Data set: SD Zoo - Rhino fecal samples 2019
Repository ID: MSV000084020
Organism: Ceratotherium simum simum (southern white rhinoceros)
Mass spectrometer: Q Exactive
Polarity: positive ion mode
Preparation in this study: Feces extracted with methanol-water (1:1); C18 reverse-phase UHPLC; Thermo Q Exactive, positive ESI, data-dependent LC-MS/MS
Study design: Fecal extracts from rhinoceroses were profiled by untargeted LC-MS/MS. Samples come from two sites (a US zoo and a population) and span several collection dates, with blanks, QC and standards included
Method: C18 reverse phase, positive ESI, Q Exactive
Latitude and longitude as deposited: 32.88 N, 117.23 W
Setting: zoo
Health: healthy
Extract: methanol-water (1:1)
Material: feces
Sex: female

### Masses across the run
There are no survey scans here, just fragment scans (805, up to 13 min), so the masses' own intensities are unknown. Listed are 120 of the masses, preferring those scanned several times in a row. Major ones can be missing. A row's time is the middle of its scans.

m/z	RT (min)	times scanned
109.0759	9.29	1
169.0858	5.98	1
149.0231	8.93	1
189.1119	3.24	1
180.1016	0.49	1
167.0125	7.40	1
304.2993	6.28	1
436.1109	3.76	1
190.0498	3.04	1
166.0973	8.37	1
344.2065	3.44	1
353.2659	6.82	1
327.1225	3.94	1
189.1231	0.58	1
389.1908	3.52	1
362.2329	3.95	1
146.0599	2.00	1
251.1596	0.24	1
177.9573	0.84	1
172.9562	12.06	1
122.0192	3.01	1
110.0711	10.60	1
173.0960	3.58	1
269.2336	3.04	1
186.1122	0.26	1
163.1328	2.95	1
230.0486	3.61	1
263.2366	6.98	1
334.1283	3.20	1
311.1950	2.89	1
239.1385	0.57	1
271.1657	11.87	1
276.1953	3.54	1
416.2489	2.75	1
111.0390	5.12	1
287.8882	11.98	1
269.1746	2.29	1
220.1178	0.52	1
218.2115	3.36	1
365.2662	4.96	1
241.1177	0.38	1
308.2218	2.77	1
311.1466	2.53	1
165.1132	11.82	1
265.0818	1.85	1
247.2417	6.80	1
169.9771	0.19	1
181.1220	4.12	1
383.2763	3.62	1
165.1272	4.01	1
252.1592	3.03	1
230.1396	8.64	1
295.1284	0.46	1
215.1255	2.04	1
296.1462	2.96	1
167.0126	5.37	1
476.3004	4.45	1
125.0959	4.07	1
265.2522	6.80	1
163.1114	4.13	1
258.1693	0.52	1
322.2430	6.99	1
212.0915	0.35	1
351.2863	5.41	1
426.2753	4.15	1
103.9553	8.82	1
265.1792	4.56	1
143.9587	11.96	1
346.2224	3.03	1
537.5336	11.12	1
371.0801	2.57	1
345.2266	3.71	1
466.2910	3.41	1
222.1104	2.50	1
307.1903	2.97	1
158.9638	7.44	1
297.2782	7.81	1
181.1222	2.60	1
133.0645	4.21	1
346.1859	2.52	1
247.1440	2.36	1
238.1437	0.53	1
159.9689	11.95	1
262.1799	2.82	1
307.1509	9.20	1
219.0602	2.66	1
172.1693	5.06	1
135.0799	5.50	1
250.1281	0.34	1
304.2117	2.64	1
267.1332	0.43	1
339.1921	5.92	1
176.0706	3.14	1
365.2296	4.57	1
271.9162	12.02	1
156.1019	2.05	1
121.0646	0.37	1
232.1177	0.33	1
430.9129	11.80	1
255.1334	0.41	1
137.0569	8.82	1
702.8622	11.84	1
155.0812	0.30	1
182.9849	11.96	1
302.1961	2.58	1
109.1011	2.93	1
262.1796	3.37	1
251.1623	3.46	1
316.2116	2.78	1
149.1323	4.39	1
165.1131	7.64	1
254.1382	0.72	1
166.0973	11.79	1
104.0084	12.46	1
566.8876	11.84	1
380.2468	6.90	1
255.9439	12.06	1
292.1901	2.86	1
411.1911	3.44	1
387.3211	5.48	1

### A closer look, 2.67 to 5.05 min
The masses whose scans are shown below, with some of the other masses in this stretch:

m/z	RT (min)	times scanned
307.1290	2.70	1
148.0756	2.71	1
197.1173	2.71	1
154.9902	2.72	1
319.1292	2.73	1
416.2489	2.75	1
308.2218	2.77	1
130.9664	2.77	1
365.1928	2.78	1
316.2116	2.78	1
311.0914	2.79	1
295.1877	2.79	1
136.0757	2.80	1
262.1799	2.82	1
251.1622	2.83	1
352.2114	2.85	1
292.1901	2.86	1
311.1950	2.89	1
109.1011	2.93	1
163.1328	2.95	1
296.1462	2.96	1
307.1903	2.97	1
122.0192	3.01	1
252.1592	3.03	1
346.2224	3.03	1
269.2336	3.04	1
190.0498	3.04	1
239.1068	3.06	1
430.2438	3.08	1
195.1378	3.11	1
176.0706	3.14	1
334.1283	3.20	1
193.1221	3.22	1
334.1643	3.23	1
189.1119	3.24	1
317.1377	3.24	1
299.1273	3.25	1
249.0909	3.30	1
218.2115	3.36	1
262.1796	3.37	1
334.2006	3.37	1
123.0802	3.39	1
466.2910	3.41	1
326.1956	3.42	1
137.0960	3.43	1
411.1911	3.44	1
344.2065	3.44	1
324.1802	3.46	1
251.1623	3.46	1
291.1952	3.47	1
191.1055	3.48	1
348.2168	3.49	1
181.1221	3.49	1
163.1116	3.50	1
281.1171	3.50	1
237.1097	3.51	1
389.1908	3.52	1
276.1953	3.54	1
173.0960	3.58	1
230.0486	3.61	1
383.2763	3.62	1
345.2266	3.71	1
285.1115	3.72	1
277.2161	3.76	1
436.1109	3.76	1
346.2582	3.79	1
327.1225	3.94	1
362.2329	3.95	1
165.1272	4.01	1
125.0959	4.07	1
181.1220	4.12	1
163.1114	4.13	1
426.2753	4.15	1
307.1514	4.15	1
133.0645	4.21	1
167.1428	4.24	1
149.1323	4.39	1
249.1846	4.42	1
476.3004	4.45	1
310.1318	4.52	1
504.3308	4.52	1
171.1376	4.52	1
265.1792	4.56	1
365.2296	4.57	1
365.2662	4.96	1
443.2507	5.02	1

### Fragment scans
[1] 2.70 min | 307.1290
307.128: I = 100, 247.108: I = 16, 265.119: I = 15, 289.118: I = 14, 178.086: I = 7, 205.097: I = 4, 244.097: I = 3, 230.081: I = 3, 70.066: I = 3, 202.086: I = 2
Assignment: Likely formula C15H18N2O5 ([M+H]+, ion C15H19N2O5+). Estimated probability 0.87.
Peak formulas, by exact mass: m/z 70.066 C4H8N+; m/z 178.086 C10H12NO2+; m/z 202.086 C12H12NO2+; m/z 205.097 C11H13N2O2+; m/z 230.081 C13H12NO3+; m/z 244.097 C14H14NO3+; m/z 247.108 C13H15N2O3+; m/z 265.119 C13H17N2O4+; m/z 289.118 C15H17N2O4+; m/z 307.128 C15H19N2O5+ precursor

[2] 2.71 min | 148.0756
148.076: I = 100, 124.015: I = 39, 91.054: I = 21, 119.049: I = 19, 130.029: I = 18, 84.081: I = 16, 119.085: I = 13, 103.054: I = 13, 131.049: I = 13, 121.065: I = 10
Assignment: Ion formula probably C9H10NO+.

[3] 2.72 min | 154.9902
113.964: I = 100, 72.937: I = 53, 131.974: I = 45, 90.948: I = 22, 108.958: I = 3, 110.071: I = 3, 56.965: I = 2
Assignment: Likely inorganic or metal-containing ion. Estimated probability 0.80.

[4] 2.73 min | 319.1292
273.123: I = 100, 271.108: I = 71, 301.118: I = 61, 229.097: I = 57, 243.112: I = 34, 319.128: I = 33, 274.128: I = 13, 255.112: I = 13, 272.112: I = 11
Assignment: Likely formula C16H18N2O5 ([M+H]+, ion C16H19N2O5+). Estimated probability 0.81.
Peak formulas, by exact mass: m/z 229.097 C13H13N2O2+; m/z 243.112 C14H15N2O2+; m/z 255.112 C15H15N2O2+; m/z 271.108 C15H15N2O3+; m/z 273.123 C15H17N2O3+; m/z 301.118 C16H17N2O4+; m/z 319.128 C16H19N2O5+ precursor

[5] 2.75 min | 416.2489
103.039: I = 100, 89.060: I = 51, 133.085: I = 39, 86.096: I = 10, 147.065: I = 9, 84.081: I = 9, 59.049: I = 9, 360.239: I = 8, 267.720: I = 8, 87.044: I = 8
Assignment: Likely formula C17H34O10 ([M+NH4]+, ion C17H38NO10+). Estimated probability 0.89.
Candidates for C17H34O10 [M+NH4]+, with the chance of each: COC(=O)COCCOCCOCCOCCOCCOCCOCCO 0.37; O=C(O)CCOCCOCCOCCOCCOCCOCCOCCO 0.07; none of these 0.56
Peak formulas, by exact mass: m/z 59.049 C3H7O+; m/z 87.044 C4H7O2+; m/z 89.060 C4H9O2+; m/z 103.039 C4H7O3+; m/z 133.085 C6H13O3+; m/z 147.065 C6H11O4+

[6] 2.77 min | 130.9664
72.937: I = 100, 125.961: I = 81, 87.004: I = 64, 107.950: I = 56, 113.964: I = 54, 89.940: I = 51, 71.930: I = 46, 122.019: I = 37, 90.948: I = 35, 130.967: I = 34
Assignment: Reads as iron adduct ion (FeC2H5NO2+). Estimated probability 0.97.

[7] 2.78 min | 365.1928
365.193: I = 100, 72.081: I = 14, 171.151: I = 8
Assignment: Ion formula probably C18H30NaO6+. This scan alone may not settle the call.

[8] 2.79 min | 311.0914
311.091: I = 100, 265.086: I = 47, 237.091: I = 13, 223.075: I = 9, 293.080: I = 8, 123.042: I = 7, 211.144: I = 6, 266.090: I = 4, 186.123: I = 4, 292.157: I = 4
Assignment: The ion is C18H15O5+. This scan alone may not settle the call. Estimated probability 0.96.
Peak formulas, by exact mass: m/z 223.075 C15H11O2+; m/z 237.091 C16H13O2+; m/z 265.086 C17H13O3+; m/z 293.080 C18H13O4+; m/z 311.091 C18H15O5+ precursor

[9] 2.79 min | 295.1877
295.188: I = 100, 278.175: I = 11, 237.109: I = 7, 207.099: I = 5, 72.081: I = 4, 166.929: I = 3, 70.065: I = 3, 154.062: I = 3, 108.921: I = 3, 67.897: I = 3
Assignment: Fragments with one fitting formula: 72.081 C4H10N+, 70.065 C4H8N+. Commonly read as 70.065 (proline immonium), though other structures fit.

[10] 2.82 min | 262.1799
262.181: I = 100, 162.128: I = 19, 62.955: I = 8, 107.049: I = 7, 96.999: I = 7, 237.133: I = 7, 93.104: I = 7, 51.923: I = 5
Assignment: The ion is C16H24NO2+.

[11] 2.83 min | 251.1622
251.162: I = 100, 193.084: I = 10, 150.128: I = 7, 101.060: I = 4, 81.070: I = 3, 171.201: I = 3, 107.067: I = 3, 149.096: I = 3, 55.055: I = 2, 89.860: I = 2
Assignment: Ion formula probably C13H24NaO3+. This scan alone may not settle the call. Estimated probability 0.81.
Candidates for C13H24O3 [M+Na]+, with the chance of each: menthyl lactate, CC1CCC(C(C)C)C(OC(=O)C(C)O)C1 0.21; none of these 0.79
Peak formulas, by exact mass: m/z 55.055 C4H7+; m/z 81.070 C6H9+; m/z 101.060 C5H9O2+; m/z 149.096 C10H13O+; m/z 193.084 C9H14NaO3+; m/z 251.162 C13H24NaO3+ precursor

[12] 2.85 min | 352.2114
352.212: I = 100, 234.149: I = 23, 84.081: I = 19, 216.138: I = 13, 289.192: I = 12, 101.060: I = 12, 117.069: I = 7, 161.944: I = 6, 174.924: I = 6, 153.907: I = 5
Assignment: Ion formula probably C19H30NO5+. Estimated probability 0.86.
Candidates for C19H29NO5 [M+H]+, with the chance of each: CC12CCC3OC3(C)C(O)CC3C(CN4CCCC4)C(=O)OC3C1O2 0.10; none of these 0.90
Peak formulas, by exact mass: m/z 84.081 C5H10N+; m/z 101.060 C5H9O2+; m/z 117.069 C9H9+; m/z 216.138 C14H18NO+; m/z 234.149 C14H20NO2+; m/z 352.212 C19H30NO5+ precursor

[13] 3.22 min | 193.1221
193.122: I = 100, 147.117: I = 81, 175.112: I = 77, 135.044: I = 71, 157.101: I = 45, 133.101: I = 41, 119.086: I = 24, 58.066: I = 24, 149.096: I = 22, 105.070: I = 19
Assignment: The ion is C12H17O2+. Estimated probability 1.00.
Peak formulas, by exact mass: m/z 105.070 C8H9+; m/z 119.086 C9H11+; m/z 133.101 C10H13+; m/z 135.044 C8H7O2+; m/z 147.117 C11H15+; m/z 149.096 C10H13O+; m/z 157.101 C12H13+; m/z 175.112 C12H15O+; m/z 193.122 C12H17O2+ precursor

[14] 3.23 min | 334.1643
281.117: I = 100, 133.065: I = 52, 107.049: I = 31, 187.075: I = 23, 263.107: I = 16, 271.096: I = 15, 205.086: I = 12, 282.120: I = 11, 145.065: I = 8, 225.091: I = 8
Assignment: Likely formula C18H20O5 ([M+NH4]+, ion C18H24NO5+). Estimated probability 0.99.
Peak formulas, by exact mass: m/z 107.049 C7H7O+; m/z 133.065 C9H9O+; m/z 145.065 C10H9O+; m/z 187.075 C12H11O2+; m/z 205.086 C12H13O3+; m/z 225.091 C15H13O2+; m/z 263.107 C18H15O2+; m/z 271.096 C16H15O4+; m/z 281.117 C18H17O3+

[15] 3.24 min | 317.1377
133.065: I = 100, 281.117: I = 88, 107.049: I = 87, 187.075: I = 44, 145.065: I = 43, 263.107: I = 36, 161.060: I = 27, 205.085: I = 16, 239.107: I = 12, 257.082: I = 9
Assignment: Appears at about the same time as scan 14, and together they fit one molecule, C18H20O5, as [M+NH4]+ there and [M+H]+ here. So this ion is probably C18H21O5+.
Peak formulas, by exact mass: m/z 107.049 C7H7O+; m/z 133.065 C9H9O+; m/z 145.065 C10H9O+; m/z 161.060 C10H9O2+; m/z 187.075 C12H11O2+; m/z 205.085 C12H13O3+; m/z 239.107 C16H15O2+; m/z 263.107 C18H15O2+; m/z 281.117 C18H17O3+

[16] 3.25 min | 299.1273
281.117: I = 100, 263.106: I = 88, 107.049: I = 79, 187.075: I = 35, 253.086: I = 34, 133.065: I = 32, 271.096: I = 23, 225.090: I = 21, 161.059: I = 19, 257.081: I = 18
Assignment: Appears at about the same time as scan 14, and the two masses fit one molecule, C18H20O5, as [M+NH4]+ there and [M+H-H2O]+ here. From this scan alone: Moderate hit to Enterolactone, O=C1OCC(Cc2cccc(O)c2)C1Cc1cccc(O)c1; C18H18O4 as [M+H]+. The formula is firmer than the structure.
Peak formulas, by exact mass: m/z 107.049 C7H7O+; m/z 133.065 C9H9O+; m/z 161.059 C10H9O2+; m/z 187.075 C12H11O2+; m/z 263.106 C18H15O2+; m/z 281.117 C18H17O3+

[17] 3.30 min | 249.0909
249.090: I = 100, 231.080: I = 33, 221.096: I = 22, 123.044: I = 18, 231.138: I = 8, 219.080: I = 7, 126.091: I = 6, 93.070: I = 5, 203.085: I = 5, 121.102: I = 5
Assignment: The ion is C17H13O2+. Estimated probability 0.99.
Peak formulas, by exact mass: m/z 123.044 C7H7O2+; m/z 203.085 C16H11+; m/z 219.080 C16H11O+; m/z 221.096 C16H13O+; m/z 231.080 C17H11O+; m/z 249.090 C17H13O2+ precursor

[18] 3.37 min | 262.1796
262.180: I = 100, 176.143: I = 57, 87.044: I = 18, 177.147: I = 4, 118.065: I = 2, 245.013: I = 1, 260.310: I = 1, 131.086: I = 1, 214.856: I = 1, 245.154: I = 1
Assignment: The ion is C16H24NO2+. Estimated probability 0.94.
Peak formulas, by exact mass: m/z 87.044 C4H7O2+; m/z 176.143 C12H18N+; m/z 262.180 C16H24NO2+ precursor

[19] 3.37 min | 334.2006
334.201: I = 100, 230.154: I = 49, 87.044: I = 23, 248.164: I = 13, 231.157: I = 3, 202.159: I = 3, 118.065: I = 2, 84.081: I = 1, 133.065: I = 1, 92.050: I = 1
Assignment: The ion is C19H28NO4+. Estimated probability 0.99.
Peak formulas, by exact mass: m/z 87.044 C4H7O2+; m/z 118.065 C8H8N+; m/z 202.159 C14H20N+; m/z 230.154 C15H20NO+; m/z 248.164 C15H22NO2+; m/z 334.201 C19H28NO4+ precursor

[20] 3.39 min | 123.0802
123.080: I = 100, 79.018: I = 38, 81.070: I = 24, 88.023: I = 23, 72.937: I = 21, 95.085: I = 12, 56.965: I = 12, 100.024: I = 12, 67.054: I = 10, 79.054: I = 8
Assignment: Likely formula C8H10O ([M+H]+, ion C8H11O+). Estimated probability 0.99.
Peak formulas, by exact mass: m/z 67.054 C5H7+; m/z 79.018 C5H3O+; m/z 79.054 C6H7+; m/z 81.070 C6H9+; m/z 95.085 C7H11+; m/z 123.080 C8H11O+ precursor

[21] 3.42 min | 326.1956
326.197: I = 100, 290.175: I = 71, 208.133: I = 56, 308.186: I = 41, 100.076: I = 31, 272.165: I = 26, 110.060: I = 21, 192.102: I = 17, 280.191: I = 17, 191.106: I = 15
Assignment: The ion is C17H28NO5+. Estimated probability 0.99.
Peak formulas, by exact mass: m/z 100.076 C5H10NO+; m/z 110.060 C6H8NO+; m/z 191.106 C12H15O2+; m/z 192.102 C11H14NO2+; m/z 208.133 C12H18NO2+; m/z 272.165 C17H22NO2+; m/z 280.191 C16H26NO3+; m/z 290.175 C17H24NO3+; m/z 308.186 C17H26NO4+; m/z 326.197 C17H28NO5+ precursor

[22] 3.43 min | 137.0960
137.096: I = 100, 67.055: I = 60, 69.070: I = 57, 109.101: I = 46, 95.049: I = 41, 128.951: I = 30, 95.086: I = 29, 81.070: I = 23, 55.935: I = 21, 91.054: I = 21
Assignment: The ion is C9H13O+. Estimated probability 1.00.
Peak formulas, by exact mass: m/z 67.055 C5H7+; m/z 69.070 C5H9+; m/z 81.070 C6H9+; m/z 91.054 C7H7+; m/z 95.049 C6H7O+; m/z 95.086 C7H11+; m/z 109.101 C8H13+; m/z 137.096 C9H13O+ precursor

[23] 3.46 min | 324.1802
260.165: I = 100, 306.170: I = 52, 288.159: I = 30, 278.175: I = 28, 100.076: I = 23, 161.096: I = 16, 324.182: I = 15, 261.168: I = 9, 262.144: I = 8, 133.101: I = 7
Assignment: The ion is C17H26NO5+. Estimated probability 1.00.
Peak formulas, by exact mass: m/z 100.076 C5H10NO+; m/z 133.101 C10H13+; m/z 161.096 C11H13O+; m/z 260.165 C16H22NO2+; m/z 262.144 C15H20NO3+; m/z 278.175 C16H24NO3+; m/z 288.159 C17H22NO3+; m/z 306.170 C17H24NO4+; m/z 324.182 C17H26NO5+ precursor

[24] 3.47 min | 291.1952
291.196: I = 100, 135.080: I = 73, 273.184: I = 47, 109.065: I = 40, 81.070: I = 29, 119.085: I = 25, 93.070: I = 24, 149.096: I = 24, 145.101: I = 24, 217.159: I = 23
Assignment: The ion is C18H27O3+. Estimated probability 1.00.
Peak formulas, by exact mass: m/z 81.070 C6H9+; m/z 93.070 C7H9+; m/z 109.065 C7H9O+; m/z 119.085 C9H11+; m/z 135.080 C9H11O+; m/z 145.101 C11H13+; m/z 149.096 C10H13O+; m/z 217.159 C15H21O+; m/z 273.184 C18H25O2+; m/z 291.196 C18H27O3+ precursor

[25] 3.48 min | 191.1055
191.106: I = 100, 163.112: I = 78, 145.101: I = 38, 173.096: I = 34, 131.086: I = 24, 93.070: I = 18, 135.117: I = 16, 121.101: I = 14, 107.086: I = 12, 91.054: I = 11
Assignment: The ion is C12H15O2+. Estimated probability 1.00.
Peak formulas, by exact mass: m/z 91.054 C7H7+; m/z 93.070 C7H9+; m/z 107.086 C8H11+; m/z 121.101 C9H13+; m/z 131.086 C10H11+; m/z 135.117 C10H15+; m/z 145.101 C11H13+; m/z 163.112 C11H15O+; m/z 173.096 C12H13O+; m/z 191.106 C12H15O2+ precursor

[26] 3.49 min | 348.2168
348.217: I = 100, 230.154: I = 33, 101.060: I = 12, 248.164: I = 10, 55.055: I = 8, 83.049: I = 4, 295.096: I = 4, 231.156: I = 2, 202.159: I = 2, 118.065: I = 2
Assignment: Ion formula probably C20H30NO4+. Estimated probability 0.89.
Peak formulas, by exact mass: m/z 55.055 C4H7+; m/z 83.049 C5H7O+; m/z 101.060 C5H9O2+; m/z 118.065 C8H8N+; m/z 202.159 C14H20N+; m/z 230.154 C15H20NO+; m/z 248.164 C15H22NO2+; m/z 348.217 C20H30NO4+ precursor

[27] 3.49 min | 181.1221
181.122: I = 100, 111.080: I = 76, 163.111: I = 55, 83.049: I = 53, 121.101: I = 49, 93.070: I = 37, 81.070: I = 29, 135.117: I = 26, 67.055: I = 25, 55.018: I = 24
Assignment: The ion is C11H17O2+. Estimated probability 1.00.
Peak formulas, by exact mass: m/z 55.018 C3H3O+; m/z 67.055 C5H7+; m/z 81.070 C6H9+; m/z 83.049 C5H7O+; m/z 93.070 C7H9+; m/z 111.080 C7H11O+; m/z 121.101 C9H13+; m/z 135.117 C10H15+; m/z 163.111 C11H15O+; m/z 181.122 C11H17O2+ precursor

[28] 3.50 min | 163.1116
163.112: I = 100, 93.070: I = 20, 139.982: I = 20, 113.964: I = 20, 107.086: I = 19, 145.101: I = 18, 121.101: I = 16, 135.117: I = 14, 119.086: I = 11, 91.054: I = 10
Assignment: The ion is C11H15O+. Estimated probability 1.00.
Peak formulas, by exact mass: m/z 91.054 C7H7+; m/z 93.070 C7H9+; m/z 107.086 C8H11+; m/z 119.086 C9H11+; m/z 121.101 C9H13+; m/z 135.117 C10H15+; m/z 145.101 C11H13+; m/z 163.112 C11H15O+ precursor

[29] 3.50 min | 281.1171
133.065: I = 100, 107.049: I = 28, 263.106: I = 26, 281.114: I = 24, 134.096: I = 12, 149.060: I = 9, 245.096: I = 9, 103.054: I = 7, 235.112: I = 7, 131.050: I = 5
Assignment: The ion is C18H17O3+. Estimated probability 0.98.
Peak formulas, by exact mass: m/z 103.054 C8H7+; m/z 107.049 C7H7O+; m/z 131.050 C9H7O+; m/z 133.065 C9H9O+; m/z 149.060 C9H9O2+; m/z 235.112 C17H15O+; m/z 245.096 C18H13O+; m/z 263.106 C18H15O2+; m/z 281.114 C18H17O3+ precursor

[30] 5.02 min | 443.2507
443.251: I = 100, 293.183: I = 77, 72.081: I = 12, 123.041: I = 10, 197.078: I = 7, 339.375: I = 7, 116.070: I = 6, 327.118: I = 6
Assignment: Fragments with one fitting formula: 116.070 C5H10NO2+, 72.081 C4H10N+.

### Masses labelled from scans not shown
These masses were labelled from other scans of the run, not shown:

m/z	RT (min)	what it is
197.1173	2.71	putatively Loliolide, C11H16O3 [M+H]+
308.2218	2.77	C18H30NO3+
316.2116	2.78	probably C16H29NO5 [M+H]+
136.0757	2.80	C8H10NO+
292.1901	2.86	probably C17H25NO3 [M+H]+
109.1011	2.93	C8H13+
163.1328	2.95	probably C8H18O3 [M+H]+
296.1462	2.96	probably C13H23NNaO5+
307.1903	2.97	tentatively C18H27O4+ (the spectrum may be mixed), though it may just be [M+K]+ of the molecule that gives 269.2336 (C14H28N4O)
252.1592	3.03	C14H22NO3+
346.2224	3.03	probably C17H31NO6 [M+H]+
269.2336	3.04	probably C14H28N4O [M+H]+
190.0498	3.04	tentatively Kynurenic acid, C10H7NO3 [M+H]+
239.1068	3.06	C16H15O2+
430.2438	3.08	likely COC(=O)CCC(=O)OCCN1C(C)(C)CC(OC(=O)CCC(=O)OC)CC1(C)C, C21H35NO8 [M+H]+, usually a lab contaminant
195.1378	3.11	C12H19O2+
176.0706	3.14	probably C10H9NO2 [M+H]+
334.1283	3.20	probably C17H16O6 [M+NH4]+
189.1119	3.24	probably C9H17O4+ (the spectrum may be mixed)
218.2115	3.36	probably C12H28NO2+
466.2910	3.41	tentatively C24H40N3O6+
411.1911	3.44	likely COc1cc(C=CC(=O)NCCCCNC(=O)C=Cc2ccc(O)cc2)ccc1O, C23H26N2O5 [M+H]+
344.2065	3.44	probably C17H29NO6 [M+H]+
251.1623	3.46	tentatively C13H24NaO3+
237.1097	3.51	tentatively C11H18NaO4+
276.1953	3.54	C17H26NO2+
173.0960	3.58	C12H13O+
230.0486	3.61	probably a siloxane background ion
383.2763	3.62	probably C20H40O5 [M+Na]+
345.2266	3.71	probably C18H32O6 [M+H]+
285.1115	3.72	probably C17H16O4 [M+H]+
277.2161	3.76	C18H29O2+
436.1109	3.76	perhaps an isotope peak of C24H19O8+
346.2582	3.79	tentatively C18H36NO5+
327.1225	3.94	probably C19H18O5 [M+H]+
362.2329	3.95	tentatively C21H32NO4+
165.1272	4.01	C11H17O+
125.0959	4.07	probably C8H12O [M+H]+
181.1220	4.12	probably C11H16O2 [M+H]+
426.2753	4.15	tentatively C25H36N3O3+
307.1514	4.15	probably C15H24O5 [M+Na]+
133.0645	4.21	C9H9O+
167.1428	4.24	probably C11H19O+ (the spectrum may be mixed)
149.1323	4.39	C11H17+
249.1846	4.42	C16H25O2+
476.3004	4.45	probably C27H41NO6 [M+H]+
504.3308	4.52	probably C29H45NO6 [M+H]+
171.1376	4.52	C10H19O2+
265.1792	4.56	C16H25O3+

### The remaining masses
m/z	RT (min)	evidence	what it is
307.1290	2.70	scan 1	probably C15H18N2O5 [M+H]+
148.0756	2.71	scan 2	tentatively C9H10NO+
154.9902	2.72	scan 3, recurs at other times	probably an inorganic or metal-containing ion (perhaps background, or a peak's tail)
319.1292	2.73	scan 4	probably C16H18N2O5 [M+H]+
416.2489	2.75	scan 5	probably C17H34O10 [M+NH4]+
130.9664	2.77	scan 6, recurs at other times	probably an iron adduct ion (perhaps background, or a peak's tail)
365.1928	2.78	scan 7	tentatively C18H30NaO6+
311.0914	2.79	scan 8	probably C18H15O5+
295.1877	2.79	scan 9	unknown
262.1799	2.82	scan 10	probably C16H24NO2+
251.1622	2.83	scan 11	tentatively C13H24NaO3+
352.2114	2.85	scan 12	tentatively C19H30NO5+
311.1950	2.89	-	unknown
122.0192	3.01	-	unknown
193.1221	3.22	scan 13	C12H17O2+
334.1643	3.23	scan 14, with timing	probably [M+NH4]+ of the molecule that gives 317.1377 (C18H20O5)
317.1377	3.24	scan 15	probably C18H20O5 [M+H]+
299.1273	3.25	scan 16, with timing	tentatively Enterolactone or an isomer, C18H18O4 [M+H]+, though it may just be [M+H-H2O]+ of the molecule that gives 317.1377 (C18H20O5)
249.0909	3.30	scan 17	C17H13O2+
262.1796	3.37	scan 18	C16H24NO2+
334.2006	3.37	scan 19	C19H28NO4+
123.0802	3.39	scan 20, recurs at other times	probably C8H10O [M+H]+ (perhaps background, or a peak's tail)
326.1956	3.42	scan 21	C17H28NO5+
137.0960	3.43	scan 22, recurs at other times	C9H13O+ (perhaps background, or a peak's tail)
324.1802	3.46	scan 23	C17H26NO5+
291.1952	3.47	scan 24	C18H27O3+
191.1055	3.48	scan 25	C12H15O2+
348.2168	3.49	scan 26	tentatively C20H30NO4+
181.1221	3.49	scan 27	C11H17O2+
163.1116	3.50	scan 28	C11H15O+
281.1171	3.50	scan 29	C18H17O3+
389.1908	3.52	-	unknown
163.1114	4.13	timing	probably [M+H-H2O]+ of the molecule that gives 181.1220 (C11H16O2)
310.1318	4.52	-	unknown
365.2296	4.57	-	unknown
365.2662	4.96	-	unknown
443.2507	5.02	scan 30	unknown

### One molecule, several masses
- At 3.24 min, 2 masses probably come from one molecule, C18H20O5: 317.1377 [M+H]+ and 334.1643 [M+NH4]+.
- At 4.12 min, 2 masses probably come from one molecule, C11H16O2: 181.1220 [M+H]+ and 163.1114 [M+H-H2O]+.